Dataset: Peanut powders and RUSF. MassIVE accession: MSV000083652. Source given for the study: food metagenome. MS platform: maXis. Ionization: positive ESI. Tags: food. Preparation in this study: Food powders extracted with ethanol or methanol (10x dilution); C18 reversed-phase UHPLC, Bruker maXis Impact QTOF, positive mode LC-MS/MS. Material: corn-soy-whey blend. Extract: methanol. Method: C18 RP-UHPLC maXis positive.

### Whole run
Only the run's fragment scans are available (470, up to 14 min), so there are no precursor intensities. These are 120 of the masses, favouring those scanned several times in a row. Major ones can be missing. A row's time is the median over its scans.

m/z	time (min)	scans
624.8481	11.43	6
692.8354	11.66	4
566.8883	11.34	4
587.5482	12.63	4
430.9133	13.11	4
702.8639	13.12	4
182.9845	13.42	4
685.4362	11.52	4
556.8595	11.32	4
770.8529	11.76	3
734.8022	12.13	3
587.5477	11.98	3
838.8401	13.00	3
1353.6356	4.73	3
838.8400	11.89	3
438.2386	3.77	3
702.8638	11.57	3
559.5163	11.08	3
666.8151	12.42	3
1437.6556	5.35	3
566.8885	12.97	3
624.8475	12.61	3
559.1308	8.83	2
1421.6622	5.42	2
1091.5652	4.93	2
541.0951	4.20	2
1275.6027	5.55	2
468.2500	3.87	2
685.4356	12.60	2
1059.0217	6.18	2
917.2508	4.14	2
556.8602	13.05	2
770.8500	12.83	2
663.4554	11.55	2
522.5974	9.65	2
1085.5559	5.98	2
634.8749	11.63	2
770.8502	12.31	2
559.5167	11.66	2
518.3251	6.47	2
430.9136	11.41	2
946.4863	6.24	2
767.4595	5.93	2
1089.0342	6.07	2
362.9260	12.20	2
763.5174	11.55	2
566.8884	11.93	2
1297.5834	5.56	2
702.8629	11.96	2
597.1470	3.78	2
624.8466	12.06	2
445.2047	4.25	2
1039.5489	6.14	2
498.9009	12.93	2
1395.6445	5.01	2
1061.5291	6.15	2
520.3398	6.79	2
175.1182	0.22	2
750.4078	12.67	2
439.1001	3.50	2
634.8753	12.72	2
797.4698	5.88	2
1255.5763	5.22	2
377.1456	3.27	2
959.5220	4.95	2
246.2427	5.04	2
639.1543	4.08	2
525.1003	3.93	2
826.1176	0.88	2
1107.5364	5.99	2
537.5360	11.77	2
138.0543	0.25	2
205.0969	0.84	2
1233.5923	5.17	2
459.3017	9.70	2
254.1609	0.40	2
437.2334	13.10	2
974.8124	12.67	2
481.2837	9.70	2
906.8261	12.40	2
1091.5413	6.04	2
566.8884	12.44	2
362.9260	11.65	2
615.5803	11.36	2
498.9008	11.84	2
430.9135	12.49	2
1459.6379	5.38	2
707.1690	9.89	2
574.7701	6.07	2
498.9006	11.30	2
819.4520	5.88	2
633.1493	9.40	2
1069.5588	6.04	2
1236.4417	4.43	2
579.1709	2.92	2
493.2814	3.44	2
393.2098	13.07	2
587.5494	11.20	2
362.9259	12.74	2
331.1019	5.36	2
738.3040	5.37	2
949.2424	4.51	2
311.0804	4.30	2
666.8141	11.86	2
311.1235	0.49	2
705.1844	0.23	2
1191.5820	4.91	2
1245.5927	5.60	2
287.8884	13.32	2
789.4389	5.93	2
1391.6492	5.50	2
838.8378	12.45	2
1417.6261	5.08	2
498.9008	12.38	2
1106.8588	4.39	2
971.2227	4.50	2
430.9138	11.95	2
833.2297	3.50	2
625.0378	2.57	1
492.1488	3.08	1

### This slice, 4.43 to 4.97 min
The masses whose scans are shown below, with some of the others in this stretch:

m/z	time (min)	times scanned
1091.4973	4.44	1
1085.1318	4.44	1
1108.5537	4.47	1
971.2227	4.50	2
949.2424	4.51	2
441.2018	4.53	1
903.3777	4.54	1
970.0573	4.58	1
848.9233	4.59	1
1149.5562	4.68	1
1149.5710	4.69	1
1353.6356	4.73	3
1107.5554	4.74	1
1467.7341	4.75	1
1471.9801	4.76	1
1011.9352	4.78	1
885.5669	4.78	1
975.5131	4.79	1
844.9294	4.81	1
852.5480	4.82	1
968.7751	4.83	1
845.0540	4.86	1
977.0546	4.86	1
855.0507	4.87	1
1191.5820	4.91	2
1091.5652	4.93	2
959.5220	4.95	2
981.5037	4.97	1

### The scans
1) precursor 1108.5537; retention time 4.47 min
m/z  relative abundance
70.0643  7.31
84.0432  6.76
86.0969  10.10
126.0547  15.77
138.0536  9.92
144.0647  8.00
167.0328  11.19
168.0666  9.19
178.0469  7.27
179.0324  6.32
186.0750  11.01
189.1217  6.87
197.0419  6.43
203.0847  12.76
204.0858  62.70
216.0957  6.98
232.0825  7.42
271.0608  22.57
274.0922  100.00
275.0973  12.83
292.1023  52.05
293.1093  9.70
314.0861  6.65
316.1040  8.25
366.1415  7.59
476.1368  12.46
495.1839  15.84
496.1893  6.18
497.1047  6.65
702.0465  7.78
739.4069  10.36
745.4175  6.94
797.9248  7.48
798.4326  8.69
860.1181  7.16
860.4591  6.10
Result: Small ions: 144.0647 C6H10NO3+, 86.0969 C5H12N+, 70.0643 C4H8N+.

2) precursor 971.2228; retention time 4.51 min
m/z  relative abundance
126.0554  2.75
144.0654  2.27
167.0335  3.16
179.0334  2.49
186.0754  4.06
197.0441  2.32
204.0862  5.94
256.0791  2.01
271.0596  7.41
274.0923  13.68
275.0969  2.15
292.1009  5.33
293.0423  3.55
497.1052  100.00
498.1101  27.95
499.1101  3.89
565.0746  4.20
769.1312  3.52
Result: The ion is C46H44NaO22+. (p = 0.98).
Assigned peaks:
m/z 271.0596 C15H11O5+

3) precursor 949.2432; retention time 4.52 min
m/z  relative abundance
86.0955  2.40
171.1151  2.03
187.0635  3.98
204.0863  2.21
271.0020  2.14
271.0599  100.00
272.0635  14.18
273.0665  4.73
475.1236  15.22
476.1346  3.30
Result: The ion is C46H45O22+. (p = 0.98).
Chance of each structure for C23H22O11 [2M+H]+:
7% Acetylgenistin, CC(=O)OCC1OC(Oc2cc(O)c3c(=O)c(-c4ccc(O)cc4)coc3c2)C(O)C(O)C1O
4% Apigenin 7-O-(6''-O-acetylglucoside), CC(=O)OCC1OC(Oc2cc(O)c3c(=O)cc(-c4ccc(O)cc4)oc3c2)C(O)C(O)C1O
89% something else
Assigned peaks:
m/z 271.0599 C15H11O5+
m/z 475.1236 C23H23O11+

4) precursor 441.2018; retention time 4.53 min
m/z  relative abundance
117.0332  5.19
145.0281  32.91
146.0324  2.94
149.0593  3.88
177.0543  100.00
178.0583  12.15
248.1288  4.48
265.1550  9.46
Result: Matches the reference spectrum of Diferuloyl putrescine. Formula C24H28N2O6, ion [M+H]+, structure COc1cc(C=CC(=O)NCCCCNC(=O)C=Cc2ccc(O)c(OC)c2)ccc1O. Belongs to Benzenoids / Phenols.
Assigned peaks:
m/z 117.0332 C8H5O+
m/z 145.0281 C9H5O2+
m/z 149.0593 C9H9O2+ (*C=Cc1ccc(O)c(OC)c1)
m/z 177.0543 C10H9O3+ feruloyl acylium
m/z 248.1288 C14H18NO3+ (*CCCCNC(=O)C=Cc1ccc(O)c(OC)c1)
m/z 265.1550 C14H21N2O3+ (*NCCCCNC(=O)C=Cc1ccc(O)c(OC)c1)

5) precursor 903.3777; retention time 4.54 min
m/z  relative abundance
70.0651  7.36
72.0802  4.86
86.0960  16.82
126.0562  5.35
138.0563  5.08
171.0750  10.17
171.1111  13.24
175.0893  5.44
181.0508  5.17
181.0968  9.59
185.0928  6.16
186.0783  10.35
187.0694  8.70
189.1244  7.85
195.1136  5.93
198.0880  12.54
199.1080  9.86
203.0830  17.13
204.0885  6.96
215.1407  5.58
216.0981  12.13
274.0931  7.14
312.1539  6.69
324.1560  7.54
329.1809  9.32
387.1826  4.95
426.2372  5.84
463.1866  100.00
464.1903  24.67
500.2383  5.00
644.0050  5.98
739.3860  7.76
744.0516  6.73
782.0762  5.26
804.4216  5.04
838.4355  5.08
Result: Appears at about the same time as scan 4, and together they fit one molecule, C24H28N2O6, as [M+H]+ there and [2M+Na]+ here. [2M+Na]+ of C24H28N2O6, probably Diferuloyl putrescine, COc1cc(C=CC(=O)NCCCCNC(=O)C=Cc2ccc(O)c(OC)c2)ccc1O. (p = 0.86). Class: Cinnamic acids and derivatives. This ion alone may not settle the call.
Assigned peaks:
m/z 70.0651 C4H8N+
m/z 72.0802 C4H10N+
m/z 86.0960 C5H12N+
m/z 171.0750 C7H11N2O3+
m/z 171.1111 C6H16N2NaO2+
m/z 181.0968 C9H13N2O2+
m/z 186.0783 C11H10N2O+•
m/z 187.0694 C5H12N2NaO4+
m/z 189.1244 C11H18NaO+
m/z 215.1407 C13H20NaO+

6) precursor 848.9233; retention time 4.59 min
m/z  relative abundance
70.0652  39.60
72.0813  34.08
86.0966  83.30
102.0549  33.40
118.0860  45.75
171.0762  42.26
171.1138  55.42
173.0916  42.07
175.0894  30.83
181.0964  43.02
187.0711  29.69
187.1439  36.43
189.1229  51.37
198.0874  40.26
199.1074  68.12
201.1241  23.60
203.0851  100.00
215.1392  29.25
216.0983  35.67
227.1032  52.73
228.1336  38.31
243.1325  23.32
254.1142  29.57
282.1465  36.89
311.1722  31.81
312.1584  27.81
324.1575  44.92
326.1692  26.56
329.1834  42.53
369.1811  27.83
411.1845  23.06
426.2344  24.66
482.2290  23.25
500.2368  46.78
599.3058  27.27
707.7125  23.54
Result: Small ions: 173.0916 C7H13N2O3+, 118.0860 C5H12NO2+, 102.0549 C4H8NO2+, 86.0966 C5H12N+, 72.0813 C4H10N+, 70.0652 C4H8N+.

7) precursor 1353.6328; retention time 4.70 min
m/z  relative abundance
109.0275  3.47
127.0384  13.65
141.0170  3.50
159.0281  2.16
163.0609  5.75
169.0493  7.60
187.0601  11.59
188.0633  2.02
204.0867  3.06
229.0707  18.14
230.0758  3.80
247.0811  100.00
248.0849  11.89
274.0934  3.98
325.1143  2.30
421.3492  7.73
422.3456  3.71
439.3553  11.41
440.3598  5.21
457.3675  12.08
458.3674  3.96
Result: The ion is C63H101O31+. (p = 0.90). Class: Organooxygen compounds.
Assigned peaks:
m/z 127.0384 C6H7O3+
m/z 169.0493 C8H9O4+
m/z 187.0601 C8H11O5+
m/z 229.0707 C10H13O6+
m/z 247.0811 C10H15O7+
m/z 421.3492 C23H49O6+
m/z 439.3553 C30H47O2+
m/z 457.3675 C30H49O3+

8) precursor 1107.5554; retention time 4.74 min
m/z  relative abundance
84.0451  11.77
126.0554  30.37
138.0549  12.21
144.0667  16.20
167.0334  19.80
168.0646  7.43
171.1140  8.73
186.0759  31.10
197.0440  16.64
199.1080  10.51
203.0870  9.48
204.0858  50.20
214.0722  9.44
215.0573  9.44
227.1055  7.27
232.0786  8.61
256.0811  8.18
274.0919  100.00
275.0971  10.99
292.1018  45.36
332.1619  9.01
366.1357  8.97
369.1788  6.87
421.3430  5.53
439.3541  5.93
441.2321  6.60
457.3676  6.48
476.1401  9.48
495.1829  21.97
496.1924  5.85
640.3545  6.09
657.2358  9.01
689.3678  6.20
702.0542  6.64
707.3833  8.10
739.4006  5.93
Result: Small ions: 126.0554 C6H8NO2+, 84.0451 C4H6NO+.

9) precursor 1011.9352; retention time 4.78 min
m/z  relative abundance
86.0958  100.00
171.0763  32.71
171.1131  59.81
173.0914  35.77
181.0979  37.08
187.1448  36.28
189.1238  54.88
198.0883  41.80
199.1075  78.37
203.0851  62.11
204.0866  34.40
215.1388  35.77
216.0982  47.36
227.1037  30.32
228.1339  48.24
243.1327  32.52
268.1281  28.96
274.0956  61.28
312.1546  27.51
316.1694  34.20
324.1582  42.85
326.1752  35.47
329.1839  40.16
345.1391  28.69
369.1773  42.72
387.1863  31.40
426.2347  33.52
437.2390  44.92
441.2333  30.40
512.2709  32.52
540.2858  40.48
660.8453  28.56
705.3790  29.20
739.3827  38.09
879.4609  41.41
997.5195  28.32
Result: Small ions: 173.0914 C7H13N2O3+, 86.0958 C5H12N+.

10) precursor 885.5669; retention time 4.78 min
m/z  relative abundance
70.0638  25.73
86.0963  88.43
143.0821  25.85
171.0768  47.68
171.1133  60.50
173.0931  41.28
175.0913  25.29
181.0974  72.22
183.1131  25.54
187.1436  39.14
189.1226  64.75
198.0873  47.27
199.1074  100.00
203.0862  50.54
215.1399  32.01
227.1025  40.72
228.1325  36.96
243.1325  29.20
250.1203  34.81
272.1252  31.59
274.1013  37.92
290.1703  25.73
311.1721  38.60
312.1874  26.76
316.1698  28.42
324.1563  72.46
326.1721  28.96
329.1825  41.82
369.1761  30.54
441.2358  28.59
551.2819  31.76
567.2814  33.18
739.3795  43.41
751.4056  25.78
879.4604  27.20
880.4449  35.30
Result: Small ions: 86.0963 C5H12N+.

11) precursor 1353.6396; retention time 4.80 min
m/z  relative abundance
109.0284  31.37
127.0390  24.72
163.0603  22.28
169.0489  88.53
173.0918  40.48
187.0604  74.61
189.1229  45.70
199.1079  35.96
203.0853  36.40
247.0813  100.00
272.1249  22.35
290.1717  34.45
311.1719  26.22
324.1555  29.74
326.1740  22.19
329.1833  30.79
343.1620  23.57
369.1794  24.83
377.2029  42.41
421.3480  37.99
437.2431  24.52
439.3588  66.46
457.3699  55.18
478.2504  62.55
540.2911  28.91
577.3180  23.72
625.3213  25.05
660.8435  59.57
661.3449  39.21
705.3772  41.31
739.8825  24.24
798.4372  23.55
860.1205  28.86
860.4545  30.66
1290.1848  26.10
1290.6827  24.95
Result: Tentative composition C63H101O31+. This scan alone may not settle the call.

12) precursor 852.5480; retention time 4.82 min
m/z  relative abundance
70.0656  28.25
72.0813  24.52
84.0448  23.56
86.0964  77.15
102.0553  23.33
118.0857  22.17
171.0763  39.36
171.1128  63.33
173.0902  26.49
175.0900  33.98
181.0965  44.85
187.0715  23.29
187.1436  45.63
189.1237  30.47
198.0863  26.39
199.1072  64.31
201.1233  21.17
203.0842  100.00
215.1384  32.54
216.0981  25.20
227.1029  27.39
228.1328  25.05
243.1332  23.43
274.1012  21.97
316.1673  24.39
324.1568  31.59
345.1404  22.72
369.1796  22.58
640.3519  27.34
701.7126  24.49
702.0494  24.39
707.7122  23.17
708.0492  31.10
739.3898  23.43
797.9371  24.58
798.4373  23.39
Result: Small ions: 118.0857 C5H12NO2+, 102.0553 C4H8NO2+, 86.0964 C5H12N+, 84.0448 C4H6NO+, 72.0813 C4H10N+, 70.0656 C4H8N+.

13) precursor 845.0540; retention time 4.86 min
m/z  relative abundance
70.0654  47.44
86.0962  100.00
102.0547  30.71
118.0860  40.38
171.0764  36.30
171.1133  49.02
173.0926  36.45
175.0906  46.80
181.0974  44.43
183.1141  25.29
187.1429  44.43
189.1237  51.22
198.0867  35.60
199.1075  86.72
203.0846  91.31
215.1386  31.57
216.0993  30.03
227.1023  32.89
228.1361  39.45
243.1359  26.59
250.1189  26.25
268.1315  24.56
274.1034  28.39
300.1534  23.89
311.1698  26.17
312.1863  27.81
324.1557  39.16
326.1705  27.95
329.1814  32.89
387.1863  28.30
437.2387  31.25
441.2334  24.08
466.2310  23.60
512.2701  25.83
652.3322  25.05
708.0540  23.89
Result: Small ions: 118.0860 C5H12NO2+, 102.0547 C4H8NO2+, 86.0962 C5H12N+, 70.0654 C4H8N+.

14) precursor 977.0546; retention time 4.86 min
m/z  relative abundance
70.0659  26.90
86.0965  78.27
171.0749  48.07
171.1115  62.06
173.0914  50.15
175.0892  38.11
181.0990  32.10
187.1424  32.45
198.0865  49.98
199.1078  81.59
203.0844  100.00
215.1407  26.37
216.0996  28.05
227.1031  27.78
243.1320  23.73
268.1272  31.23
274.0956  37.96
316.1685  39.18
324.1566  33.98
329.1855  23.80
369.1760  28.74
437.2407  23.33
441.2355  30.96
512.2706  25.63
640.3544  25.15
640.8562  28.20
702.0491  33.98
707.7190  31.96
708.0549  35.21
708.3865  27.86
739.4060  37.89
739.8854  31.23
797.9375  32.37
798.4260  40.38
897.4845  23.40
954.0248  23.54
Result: Small ions: 173.0914 C7H13N2O3+, 86.0965 C5H12N+, 70.0659 C4H8N+.

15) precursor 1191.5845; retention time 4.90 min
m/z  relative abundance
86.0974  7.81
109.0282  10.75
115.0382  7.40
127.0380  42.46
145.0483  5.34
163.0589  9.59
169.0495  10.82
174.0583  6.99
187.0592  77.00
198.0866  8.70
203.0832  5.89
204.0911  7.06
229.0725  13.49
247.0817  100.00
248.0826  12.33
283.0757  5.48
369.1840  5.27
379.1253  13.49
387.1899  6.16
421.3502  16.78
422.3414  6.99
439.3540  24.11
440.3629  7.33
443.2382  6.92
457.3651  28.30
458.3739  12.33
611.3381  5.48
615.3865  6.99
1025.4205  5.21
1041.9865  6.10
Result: C57H91O26+; most likely C57H90O26 as [M+H]+. No structure assigned. (p = 0.90). Class: Organooxygen compounds.
Assigned peaks:
m/z 109.0282 C6H5O2+
m/z 115.0382 C5H7O3+
m/z 127.0380 C6H7O3+
m/z 145.0483 C6H9O4+
m/z 163.0589 C6H11O5+
m/z 169.0495 C8H9O4+
m/z 187.0592 C8H11O5+
m/z 247.0817 C10H15O7+
m/z 283.0757 C20H11O2+
m/z 369.1840 C26H25O2+
m/z 421.3502 C23H49O6+
m/z 439.3540 C30H47O2+
m/z 443.2382 C33H31O+
m/z 457.3651 C30H49O3+
m/z 458.3739 C30H50O3+•

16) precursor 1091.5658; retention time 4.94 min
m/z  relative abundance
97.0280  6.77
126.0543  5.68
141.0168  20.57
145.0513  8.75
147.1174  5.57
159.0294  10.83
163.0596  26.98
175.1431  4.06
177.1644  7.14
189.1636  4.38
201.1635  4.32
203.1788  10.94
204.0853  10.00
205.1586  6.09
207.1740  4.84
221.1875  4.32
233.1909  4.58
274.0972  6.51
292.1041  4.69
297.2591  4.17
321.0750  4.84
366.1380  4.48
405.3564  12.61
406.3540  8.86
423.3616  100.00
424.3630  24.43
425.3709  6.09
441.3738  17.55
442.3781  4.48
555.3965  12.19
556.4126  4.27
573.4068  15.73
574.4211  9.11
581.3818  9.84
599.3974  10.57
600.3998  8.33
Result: C53H87O23+; most likely C53H86O23 as [M+H]+. No structure assigned. (p = 0.95).
Chance of each structure for C53H86O23 [M+H]+:
9% CC1(C)CC(OC2OCC(O)C(O)C2O)C2(C)CCC3(C)C(=CCC4C5(C)CCC(OC6OC(C(=O)O)C(O)C(O)C6OC6OC(CO)C(O)C(O)C6OC6OC(CO)C(O)C(O)C6O)C(C)(CO)C5CCC43C)C2C1 (in silico)
8% CC1(C)CC2C3=CCC4C5(C)CCC(OC6OC(C(=O)O)C(O)C(O)C6OC6OC(CO)C(O)C(O)C6OC6OC(CO)C(O)C(O)C6O)C(C)(CO)C5CCC4(C)C3(C)CCC2(C)CC1OC1OCC(O)C(O)C1O
83% something else
Assigned peaks:
m/z 97.0280 C5H5O2+
m/z 147.1174 C11H15+
m/z 159.0294 C6H7O5+
m/z 163.0596 C6H11O5+
m/z 177.1644 C13H21+
m/z 189.1636 C14H21+
m/z 201.1635 C15H21+
m/z 203.1788 C15H23+
m/z 205.1586 C14H21O+
m/z 207.1740 C14H23O+
m/z 233.1909 C16H25O+
m/z 321.0750 C19H13O5+
m/z 405.3564 C23H49O5+
m/z 423.3616 C30H47O+
m/z 441.3738 C30H49O2+

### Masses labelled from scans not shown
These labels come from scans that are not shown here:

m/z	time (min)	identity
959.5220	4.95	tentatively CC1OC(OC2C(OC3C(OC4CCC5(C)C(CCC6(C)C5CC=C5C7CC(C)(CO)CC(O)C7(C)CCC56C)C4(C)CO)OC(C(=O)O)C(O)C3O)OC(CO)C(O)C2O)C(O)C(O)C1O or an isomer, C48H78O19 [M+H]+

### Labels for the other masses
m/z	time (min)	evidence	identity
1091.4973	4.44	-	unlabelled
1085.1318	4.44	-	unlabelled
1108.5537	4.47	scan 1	unlabelled
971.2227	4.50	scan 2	C46H44NaO22+
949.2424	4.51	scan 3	C46H45O22+
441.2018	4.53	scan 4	putatively Diferuloyl putrescine, C24H28N2O6 [M+H]+
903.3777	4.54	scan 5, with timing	probably [2M+Na]+ of the molecule that gives 441.2018 (putatively Diferuloyl putrescine)
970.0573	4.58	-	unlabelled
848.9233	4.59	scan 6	unlabelled
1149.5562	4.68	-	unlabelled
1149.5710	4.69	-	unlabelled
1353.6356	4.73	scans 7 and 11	C63H101O31+
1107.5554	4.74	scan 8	unlabelled
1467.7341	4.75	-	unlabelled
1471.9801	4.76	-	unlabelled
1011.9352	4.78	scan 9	unlabelled
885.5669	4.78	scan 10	unlabelled
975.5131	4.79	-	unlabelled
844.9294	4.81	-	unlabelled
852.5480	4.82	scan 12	unlabelled
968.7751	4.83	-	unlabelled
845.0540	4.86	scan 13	unlabelled
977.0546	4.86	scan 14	unlabelled
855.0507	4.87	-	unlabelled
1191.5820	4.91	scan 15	probably C57H90O26 [M+H]+
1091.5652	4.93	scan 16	probably C53H86O23 [M+H]+
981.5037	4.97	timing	probably [M+Na]+ of the molecule that gives 959.5220 (C48H78O19)

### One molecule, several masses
- At 4.53 min, 2 masses probably come from one molecule, putatively Diferuloyl putrescine (C24H28N2O6): 441.2018 [M+H]+ and 903.3777 [2M+Na]+.
- At 4.95 min, 2 masses probably come from one molecule, tentatively CC1OC(OC2C(OC3C(OC4CCC5(C)C(CCC6(C)C5CC=C5C7CC(C)(CO)CC(O)C7(C)CCC56C)C4(C)CO)OC(C(=O)O)C(O)C3O)OC(CO)C(O)C2O)C(O)C(O)C1O or an isomer (C48H78O19): 959.5220 [M+H]+ and 981.5037 [M+Na]+.